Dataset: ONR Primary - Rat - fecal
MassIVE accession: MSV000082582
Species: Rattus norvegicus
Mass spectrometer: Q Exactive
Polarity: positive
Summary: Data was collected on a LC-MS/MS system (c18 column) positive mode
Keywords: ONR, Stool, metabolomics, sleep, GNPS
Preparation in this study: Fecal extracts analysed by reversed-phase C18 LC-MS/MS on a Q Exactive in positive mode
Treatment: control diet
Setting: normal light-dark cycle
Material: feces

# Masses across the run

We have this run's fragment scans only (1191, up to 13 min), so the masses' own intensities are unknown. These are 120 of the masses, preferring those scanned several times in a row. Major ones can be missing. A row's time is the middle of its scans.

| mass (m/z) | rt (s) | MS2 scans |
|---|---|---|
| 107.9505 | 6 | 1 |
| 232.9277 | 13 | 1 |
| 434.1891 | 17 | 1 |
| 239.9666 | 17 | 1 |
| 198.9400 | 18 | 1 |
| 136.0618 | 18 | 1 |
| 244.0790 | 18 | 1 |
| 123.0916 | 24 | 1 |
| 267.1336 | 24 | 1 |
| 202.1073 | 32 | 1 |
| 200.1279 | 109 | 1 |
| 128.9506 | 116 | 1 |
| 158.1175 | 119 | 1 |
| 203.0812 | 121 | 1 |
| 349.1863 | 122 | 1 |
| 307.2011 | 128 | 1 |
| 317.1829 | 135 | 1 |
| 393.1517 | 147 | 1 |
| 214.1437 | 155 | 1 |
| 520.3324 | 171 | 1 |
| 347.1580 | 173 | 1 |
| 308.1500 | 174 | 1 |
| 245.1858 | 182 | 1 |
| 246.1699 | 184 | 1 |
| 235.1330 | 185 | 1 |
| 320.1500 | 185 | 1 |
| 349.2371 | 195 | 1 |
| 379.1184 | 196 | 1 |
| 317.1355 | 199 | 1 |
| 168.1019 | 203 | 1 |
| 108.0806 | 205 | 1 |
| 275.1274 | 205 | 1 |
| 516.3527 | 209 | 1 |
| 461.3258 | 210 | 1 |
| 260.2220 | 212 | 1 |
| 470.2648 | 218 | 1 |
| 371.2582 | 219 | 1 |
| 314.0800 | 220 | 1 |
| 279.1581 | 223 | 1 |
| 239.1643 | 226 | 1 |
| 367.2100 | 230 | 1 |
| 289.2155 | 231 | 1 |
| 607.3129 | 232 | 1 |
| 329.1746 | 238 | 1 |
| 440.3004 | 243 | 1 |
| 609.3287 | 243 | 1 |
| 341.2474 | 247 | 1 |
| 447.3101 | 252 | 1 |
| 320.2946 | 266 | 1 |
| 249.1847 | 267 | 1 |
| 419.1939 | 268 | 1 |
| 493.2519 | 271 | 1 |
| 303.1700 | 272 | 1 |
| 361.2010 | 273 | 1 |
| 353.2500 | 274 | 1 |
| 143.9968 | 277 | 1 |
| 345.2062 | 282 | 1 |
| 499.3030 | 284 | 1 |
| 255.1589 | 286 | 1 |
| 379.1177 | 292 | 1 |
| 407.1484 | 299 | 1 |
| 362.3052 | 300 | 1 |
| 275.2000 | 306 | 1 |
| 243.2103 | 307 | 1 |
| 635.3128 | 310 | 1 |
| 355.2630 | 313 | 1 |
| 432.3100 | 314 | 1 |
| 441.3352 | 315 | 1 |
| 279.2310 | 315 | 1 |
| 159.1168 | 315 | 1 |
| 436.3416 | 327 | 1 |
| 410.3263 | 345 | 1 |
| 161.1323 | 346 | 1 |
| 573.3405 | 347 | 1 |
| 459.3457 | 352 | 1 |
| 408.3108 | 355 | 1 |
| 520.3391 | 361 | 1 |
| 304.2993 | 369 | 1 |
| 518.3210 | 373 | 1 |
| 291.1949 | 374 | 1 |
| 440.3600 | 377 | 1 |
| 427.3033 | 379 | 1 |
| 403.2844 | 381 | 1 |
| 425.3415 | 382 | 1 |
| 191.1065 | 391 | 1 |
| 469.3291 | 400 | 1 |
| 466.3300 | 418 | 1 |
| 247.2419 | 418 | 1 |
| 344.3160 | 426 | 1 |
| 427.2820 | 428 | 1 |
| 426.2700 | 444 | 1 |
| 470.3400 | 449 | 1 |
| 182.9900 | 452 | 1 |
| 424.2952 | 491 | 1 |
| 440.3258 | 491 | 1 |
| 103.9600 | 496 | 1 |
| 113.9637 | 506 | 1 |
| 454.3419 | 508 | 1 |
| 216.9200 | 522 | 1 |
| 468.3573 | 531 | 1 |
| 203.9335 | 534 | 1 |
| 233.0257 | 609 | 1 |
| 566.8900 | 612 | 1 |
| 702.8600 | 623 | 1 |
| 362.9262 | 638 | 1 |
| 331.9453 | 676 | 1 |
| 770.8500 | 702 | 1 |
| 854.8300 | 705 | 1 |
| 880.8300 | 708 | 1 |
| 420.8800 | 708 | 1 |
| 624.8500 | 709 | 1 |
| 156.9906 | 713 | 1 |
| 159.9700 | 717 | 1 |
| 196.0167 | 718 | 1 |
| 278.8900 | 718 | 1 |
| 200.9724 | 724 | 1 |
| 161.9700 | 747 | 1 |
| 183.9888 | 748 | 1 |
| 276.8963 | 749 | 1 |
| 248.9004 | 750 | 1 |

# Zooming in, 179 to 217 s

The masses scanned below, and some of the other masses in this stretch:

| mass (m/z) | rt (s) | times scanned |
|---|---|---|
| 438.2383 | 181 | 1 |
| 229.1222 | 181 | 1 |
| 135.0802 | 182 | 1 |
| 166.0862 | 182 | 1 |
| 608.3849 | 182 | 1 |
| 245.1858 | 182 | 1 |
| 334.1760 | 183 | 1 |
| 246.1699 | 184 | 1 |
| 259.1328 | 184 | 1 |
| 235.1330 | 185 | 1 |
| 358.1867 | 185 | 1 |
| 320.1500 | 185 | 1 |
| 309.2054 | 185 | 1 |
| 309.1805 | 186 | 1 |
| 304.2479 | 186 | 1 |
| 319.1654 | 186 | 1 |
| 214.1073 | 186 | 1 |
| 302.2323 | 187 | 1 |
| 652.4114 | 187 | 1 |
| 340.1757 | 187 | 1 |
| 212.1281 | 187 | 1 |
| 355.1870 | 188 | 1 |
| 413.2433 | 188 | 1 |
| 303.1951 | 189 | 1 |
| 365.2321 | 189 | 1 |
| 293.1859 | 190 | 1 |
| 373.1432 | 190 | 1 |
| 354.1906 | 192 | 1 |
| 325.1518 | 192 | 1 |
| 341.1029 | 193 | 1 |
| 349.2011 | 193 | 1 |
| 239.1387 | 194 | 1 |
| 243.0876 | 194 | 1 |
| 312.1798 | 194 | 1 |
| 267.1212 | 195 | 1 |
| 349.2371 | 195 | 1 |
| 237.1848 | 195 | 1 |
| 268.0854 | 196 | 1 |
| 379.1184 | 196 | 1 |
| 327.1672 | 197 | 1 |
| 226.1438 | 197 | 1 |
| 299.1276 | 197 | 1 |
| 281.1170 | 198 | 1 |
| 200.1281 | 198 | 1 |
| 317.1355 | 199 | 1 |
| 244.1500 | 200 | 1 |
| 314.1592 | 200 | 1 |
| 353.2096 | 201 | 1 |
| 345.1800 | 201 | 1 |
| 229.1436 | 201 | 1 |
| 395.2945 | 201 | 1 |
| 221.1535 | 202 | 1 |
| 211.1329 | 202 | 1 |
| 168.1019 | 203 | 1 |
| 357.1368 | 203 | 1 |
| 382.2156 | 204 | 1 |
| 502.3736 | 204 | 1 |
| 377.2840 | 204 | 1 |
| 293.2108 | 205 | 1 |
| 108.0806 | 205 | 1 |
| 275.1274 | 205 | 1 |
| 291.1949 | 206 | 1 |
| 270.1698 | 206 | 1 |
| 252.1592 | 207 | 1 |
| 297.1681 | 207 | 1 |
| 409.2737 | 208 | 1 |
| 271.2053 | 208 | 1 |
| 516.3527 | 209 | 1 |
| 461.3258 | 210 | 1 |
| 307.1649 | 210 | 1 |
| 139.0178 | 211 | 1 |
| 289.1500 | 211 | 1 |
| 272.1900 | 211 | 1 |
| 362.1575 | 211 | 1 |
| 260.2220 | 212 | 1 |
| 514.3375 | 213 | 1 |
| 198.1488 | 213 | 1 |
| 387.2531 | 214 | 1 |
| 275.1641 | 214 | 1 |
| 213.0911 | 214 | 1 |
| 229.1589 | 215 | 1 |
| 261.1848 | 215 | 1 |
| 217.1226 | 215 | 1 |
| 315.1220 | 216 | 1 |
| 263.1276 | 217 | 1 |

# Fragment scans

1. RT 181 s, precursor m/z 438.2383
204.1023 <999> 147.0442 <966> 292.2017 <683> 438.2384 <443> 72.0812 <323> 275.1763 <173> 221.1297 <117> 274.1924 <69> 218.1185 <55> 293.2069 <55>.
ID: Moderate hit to Dicoumaroyl Spermidine, O=C(C=Cc1ccc(O)cc1)NCCCCNCCCNC(=O)C=Cc1ccc(O)cc1; C25H31N3O4 as [M+H]+. The formula is firmer than the structure.

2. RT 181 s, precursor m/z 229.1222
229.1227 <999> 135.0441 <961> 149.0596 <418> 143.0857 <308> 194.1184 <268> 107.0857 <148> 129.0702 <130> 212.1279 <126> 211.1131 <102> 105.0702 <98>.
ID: The ion is C15H17O2+. Estimated probability 0.97.

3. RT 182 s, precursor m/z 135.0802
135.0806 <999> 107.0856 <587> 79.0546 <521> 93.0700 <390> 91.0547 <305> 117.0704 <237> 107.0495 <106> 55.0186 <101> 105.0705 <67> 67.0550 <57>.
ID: The ion is C9H11O+. Estimated probability 1.00.

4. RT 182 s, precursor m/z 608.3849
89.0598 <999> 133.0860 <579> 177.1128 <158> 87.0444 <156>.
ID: C26H54O14, seen as [M+NH4]+; assigned to HO-PEG13-OH, OCCOCCOCCOCCOCCOCCOCCOCCOCCOCCOCCOCCOCCO. Estimated probability 0.97. Likely class: Organooxygen compounds.
Chance of each structure for C26H54O14 [M+NH4]+:
  HO-PEG13-OH, OCCOCCOCCOCCOCCOCCOCCOCCOCCOCCOCCOCCOCCO (0.97)
  other (0.03)

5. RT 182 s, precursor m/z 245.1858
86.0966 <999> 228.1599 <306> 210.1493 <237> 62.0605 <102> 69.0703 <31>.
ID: Ion C12H25N2O3+, likely [M+H]+ of C12H24N2O3; structure open. Estimated probability 0.93.
Chance of each structure for C12H24N2O3 [M+H]+:
  Leucylleucine, CC(C)CC(N)C(=O)NC(CC(C)C)C(=O)O (0.28)
  H-Leu-Ile-OH, CCC(C)C(NC(=O)C(N)CC(C)C)C(=O)O (0.04)
  other (0.68)

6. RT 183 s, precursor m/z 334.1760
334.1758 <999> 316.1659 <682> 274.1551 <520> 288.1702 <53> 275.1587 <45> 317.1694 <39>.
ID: Ion C17H24N3O4+, likely [M+H]+ of C17H23N3O4; structure open. Estimated probability 0.90.

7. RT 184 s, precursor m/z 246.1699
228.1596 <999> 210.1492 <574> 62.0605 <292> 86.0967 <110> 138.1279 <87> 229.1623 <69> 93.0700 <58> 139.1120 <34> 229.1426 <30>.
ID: The ion is C12H24NO4+. Estimated probability 1.00.

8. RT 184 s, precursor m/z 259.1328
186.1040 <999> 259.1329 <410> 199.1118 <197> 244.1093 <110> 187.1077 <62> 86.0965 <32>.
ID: The ion is C16H19O3+. Estimated probability 0.99.

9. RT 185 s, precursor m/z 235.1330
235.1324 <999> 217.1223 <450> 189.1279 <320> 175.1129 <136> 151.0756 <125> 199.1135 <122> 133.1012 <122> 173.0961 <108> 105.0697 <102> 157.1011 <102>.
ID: The ion is C14H19O3+. Estimated probability 0.99.
Chance of each structure:
  Pterosin G, Cc1cc2c(c(C)c1CCO)C(=O)C(CO)C2 as [M+H]+ (0.07)
  O=CC1C2CCC(O2)C1CC=CCCCC(=O)O as [M+H-H2O]+ (0.04)
  other (0.89)

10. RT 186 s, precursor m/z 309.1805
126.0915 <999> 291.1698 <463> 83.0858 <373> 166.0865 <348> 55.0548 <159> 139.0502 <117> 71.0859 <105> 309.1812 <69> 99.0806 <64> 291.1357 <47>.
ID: Formula C16H24N2O4 ([M+H]+), rings plus double bonds: 6. No structure assigned.

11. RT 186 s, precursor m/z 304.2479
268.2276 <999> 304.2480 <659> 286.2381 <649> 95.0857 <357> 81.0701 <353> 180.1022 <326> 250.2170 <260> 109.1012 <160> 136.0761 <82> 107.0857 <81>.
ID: Ion C16H34NO4+, likely [M+H]+ of C16H33NO4; structure open. Estimated probability 0.97.

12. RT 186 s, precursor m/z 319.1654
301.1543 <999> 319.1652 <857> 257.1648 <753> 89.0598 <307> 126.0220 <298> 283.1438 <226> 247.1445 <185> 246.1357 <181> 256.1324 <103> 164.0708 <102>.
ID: Ion formula probably C17H23N2O4+. Estimated probability 0.59.

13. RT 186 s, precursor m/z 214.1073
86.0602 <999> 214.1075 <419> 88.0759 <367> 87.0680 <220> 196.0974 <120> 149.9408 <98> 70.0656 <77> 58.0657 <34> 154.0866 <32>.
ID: The ion is C10H16NO4+. Estimated probability 0.93.

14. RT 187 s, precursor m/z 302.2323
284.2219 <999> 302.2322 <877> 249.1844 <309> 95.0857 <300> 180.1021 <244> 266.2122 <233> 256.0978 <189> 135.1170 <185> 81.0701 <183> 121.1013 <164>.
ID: Ion formula probably C16H32NO4+. Estimated probability 0.78.

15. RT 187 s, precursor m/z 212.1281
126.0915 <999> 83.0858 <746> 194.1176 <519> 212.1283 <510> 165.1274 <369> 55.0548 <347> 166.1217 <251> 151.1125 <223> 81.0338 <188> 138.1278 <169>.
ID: The ion is C11H18NO3+. Estimated probability 1.00.

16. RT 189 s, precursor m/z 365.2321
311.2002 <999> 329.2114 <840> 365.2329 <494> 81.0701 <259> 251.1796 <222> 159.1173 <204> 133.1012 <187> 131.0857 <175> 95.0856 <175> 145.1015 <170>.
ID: Level 3: related to the [M+H]+ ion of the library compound, CC(CCC(=O)O)C1CCC2C3C(=O)C(O)C4CC(O)CCC4(C)C3CCC12C, with -C3H6 (-42.0470 Da). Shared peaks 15, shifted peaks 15. Formula C21H32O5, [M+H]+. Treat the relationship as a lead only.

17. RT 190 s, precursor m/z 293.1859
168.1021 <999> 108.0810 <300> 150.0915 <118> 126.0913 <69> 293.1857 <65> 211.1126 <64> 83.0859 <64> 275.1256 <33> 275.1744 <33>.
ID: The ion is C16H25N2O3+. Estimated probability 0.98.

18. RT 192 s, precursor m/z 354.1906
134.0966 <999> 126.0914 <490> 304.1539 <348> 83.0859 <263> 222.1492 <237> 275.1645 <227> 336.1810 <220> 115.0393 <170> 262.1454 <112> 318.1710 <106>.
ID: Ion formula probably C18H28NO6+. Estimated probability 0.79.

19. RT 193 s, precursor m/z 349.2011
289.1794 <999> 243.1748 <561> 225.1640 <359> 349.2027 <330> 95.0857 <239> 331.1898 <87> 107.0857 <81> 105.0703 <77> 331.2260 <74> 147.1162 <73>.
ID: Ion C20H29O5+, likely [M+H]+ of C20H28O5; structure open. Estimated probability 0.95.
Chance of each structure for C20H28O5 [M+H]+:
  Gibberellin A53, C=C1CC23CC1(O)CCC2C1(C)CCCC(C)(C(=O)O)C1C3C(=O)O (0.18)
  CC(=O)OC1CCC2(C)C(C1)CC1OC3OC(=O)C4(C)CCC2C1C34 (0.07)
  other (0.75)

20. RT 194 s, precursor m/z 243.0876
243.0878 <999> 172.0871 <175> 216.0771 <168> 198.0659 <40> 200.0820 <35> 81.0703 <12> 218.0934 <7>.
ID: C12H10N4O2, seen as [M+H]+; assigned to lumichrome, Cc1cc2nc3[nH]c(=O)[nH]c(=O)c3nc2cc1C. Estimated probability 0.95.
Chance of each structure for C12H10N4O2 [M+H]+:
  lumichrome, Cc1cc2nc3[nH]c(=O)[nH]c(=O)c3nc2cc1C (0.95)
  other (0.05)

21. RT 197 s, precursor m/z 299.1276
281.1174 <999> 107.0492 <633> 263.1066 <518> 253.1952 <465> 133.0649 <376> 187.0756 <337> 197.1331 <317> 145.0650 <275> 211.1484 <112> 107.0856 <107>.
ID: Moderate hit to Enterolactone, O=C1OCC(Cc2cccc(O)c2)C1Cc1cccc(O)c1; C18H18O4 as [M+H]+. The formula is firmer than the structure.

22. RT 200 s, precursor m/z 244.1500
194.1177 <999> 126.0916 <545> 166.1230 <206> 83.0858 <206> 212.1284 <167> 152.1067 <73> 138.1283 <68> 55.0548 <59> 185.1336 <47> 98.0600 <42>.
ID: Low-mass fragments fit 166.1230 C10H16NO+, 138.1283 C9H16N+, 126.0916 C7H12NO+, 83.0858 C6H11+, 55.0548 C4H7+.

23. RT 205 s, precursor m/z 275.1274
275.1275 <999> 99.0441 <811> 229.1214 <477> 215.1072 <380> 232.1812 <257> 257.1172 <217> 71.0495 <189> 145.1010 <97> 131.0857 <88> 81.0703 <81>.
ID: The ion is C16H19O4+. Estimated probability 0.93.

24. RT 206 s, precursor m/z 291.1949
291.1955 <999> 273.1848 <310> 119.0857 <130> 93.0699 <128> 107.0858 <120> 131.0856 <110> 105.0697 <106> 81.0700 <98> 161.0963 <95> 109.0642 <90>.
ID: The ion is C18H27O3+. Estimated probability 1.00.

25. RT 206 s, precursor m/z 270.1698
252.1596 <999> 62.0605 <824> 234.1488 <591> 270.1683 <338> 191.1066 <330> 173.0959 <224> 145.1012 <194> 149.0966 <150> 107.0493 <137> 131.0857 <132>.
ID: The ion is C14H24NO4+. Estimated probability 0.99.

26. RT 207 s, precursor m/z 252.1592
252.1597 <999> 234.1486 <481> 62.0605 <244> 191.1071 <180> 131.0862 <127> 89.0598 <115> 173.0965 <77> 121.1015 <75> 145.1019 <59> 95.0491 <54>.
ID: The ion is C14H22NO3+. Estimated probability 0.98.

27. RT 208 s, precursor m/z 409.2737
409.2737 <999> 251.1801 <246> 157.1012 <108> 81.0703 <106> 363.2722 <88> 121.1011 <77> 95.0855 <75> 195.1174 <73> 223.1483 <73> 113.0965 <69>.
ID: The ion is C27H37O3+. Estimated probability 0.94.

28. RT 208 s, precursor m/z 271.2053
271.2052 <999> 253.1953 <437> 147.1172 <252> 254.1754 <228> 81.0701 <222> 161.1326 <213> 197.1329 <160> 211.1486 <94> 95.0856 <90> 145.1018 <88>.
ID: The ion is C19H27O+. Estimated probability 1.00.

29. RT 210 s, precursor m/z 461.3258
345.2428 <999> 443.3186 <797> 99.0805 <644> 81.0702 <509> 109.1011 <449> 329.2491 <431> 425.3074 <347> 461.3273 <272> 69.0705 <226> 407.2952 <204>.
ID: The ion is C28H45O5+. Estimated probability 0.94.

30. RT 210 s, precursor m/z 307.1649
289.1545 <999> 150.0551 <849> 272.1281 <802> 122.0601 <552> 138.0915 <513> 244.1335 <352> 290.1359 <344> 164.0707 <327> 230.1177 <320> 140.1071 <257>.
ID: The ion is C16H23N2O4+. Estimated probability 0.98.

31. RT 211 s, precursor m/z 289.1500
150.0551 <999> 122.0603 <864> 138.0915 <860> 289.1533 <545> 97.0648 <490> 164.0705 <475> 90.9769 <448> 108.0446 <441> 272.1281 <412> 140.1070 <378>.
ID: Low-mass fragments fit 122.0603 C7H8NO+, 108.0446 C6H6NO+.

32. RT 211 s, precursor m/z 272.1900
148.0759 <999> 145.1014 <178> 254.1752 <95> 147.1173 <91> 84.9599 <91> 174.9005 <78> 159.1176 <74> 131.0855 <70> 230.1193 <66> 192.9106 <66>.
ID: No annotation.

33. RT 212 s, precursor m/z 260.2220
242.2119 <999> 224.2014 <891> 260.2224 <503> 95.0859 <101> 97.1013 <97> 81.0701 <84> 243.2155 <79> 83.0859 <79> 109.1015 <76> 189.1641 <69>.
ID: Ion C14H30NO3+, likely [M+H]+ of C14H29NO3; structure open. Estimated probability 0.99.

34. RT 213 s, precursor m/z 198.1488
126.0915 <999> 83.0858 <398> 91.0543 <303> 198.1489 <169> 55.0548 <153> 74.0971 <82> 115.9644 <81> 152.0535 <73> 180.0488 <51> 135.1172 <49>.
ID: The ion is C11H20NO2+. Estimated probability 0.99.

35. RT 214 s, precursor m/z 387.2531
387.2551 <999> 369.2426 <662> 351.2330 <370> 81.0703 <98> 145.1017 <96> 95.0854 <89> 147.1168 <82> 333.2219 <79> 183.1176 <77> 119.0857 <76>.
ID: The ion is C24H35O4+. Estimated probability 0.98.

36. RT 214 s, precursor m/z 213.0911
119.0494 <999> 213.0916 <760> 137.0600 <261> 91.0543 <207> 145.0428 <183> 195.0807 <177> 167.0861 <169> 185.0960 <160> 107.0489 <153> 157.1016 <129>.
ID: The ion is C14H13O2+. Estimated probability 1.00.

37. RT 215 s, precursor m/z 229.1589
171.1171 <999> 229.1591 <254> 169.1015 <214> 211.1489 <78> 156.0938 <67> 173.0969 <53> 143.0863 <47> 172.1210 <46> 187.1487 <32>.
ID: The ion is C16H21O+. May be an in-source fragment. Estimated probability 1.00.

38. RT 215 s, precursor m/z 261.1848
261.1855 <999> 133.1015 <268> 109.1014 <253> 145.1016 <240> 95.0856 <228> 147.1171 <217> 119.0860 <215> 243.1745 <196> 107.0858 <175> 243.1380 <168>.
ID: The ion is C17H25O2+. Estimated probability 1.00.

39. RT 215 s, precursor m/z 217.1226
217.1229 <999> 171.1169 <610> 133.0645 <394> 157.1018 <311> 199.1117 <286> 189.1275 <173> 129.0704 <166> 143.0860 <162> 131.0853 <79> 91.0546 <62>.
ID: The ion is C14H17O2+. Estimated probability 1.00.

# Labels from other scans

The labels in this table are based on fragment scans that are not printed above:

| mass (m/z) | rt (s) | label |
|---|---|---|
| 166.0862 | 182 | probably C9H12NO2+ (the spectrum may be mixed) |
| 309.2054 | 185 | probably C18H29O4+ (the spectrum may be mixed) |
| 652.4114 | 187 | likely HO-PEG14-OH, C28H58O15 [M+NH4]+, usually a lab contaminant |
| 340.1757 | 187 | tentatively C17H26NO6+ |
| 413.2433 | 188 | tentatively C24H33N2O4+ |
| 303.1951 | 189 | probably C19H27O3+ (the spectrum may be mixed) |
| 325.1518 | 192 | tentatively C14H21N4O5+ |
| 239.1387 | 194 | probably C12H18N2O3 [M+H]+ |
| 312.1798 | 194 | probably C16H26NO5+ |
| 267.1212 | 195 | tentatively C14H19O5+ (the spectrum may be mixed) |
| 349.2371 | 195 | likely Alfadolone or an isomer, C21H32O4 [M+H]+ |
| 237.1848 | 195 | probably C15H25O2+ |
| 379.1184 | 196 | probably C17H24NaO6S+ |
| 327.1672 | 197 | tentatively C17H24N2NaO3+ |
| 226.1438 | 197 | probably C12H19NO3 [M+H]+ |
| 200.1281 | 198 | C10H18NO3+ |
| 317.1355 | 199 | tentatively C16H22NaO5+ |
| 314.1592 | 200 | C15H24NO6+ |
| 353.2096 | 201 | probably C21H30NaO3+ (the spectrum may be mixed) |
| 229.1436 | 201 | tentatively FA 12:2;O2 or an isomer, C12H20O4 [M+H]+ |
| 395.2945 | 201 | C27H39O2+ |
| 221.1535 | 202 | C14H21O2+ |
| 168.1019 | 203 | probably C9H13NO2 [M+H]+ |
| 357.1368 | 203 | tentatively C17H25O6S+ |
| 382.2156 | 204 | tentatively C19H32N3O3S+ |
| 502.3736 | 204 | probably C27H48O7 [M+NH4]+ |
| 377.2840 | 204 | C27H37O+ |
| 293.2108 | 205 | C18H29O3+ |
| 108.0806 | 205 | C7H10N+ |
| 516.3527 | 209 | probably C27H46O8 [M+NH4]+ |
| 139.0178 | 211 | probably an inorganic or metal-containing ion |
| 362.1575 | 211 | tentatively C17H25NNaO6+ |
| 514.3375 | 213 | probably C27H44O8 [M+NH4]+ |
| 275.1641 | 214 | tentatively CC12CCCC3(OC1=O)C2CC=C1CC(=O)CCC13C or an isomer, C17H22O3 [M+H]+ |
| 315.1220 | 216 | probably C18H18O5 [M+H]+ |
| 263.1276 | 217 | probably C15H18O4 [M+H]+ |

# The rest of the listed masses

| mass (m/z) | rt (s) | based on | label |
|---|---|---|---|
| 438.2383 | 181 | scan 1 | tentatively Dicoumaroyl Spermidine or an isomer, C25H31N3O4 [M+H]+ |
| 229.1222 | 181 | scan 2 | C15H17O2+ |
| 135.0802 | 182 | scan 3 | C9H11O+ |
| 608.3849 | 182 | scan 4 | HO-PEG13-OH, C26H54O14 [M+NH4]+, usually a lab contaminant |
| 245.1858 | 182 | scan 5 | probably C12H24N2O3 [M+H]+ |
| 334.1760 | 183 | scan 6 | probably C17H23N3O4 [M+H]+ |
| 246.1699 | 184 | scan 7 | C12H24NO4+ |
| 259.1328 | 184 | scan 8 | C16H19O3+ |
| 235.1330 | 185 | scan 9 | C14H19O3+ |
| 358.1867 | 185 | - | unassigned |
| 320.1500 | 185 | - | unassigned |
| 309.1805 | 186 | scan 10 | probably C16H24N2O4 [M+H]+ |
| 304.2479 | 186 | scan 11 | probably C16H33NO4 [M+H]+ |
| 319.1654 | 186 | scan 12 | tentatively C17H23N2O4+ |
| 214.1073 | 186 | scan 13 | C10H16NO4+ |
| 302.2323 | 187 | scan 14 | tentatively C16H32NO4+ |
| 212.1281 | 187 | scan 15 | C11H18NO3+ |
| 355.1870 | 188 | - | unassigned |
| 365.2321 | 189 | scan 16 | probably C21H32O5 [M+H]+ |
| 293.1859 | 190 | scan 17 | C16H25N2O3+ |
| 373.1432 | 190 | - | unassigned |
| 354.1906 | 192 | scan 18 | tentatively C18H28NO6+ |
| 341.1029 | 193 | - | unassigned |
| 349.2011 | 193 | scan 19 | probably C20H28O5 [M+H]+ |
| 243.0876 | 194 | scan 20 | lumichrome, C12H10N4O2 [M+H]+ |
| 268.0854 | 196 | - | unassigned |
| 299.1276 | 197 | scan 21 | tentatively Enterolactone or an isomer, C18H18O4 [M+H]+ |
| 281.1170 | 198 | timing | probably [M+H-H2O]+ of the molecule that gives 299.1276 (tentatively Enterolactone or an isomer) |
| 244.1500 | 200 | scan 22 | unassigned |
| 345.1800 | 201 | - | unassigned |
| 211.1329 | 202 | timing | probably [M+H-H2O]+ of the molecule that gives 229.1436 (tentatively FA 12:2;O2 or an isomer) |
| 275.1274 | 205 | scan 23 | C16H19O4+ |
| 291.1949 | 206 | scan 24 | C18H27O3+ |
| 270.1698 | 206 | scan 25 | C14H24NO4+ |
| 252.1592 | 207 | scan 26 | C14H22NO3+ |
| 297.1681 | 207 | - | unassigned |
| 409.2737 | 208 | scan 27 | C27H37O3+ |
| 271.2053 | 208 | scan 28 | C19H27O+ |
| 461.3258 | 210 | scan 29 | C28H45O5+ |
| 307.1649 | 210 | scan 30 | C16H23N2O4+ |
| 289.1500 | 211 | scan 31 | unassigned |
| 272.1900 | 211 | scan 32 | unassigned |
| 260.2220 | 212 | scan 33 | probably C14H29NO3 [M+H]+ |
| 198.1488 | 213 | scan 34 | C11H20NO2+ |
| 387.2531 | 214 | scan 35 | C24H35O4+ |
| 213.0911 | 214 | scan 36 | C14H13O2+ |
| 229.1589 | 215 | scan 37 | C16H21O+ |
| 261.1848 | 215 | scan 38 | C17H25O2+ |
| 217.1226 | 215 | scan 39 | C14H17O2+ |

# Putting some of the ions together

- At 197 s, 2 masses probably come from one molecule, tentatively Enterolactone or an isomer (C18H18O4): 299.1276 [M+H]+ and 281.1170 [M+H-H2O]+.
- At 201 s, 2 masses probably come from one molecule, tentatively FA 12:2;O2 or an isomer (C12H20O4): 229.1436 [M+H]+ and 211.1329 [M+H-H2O]+.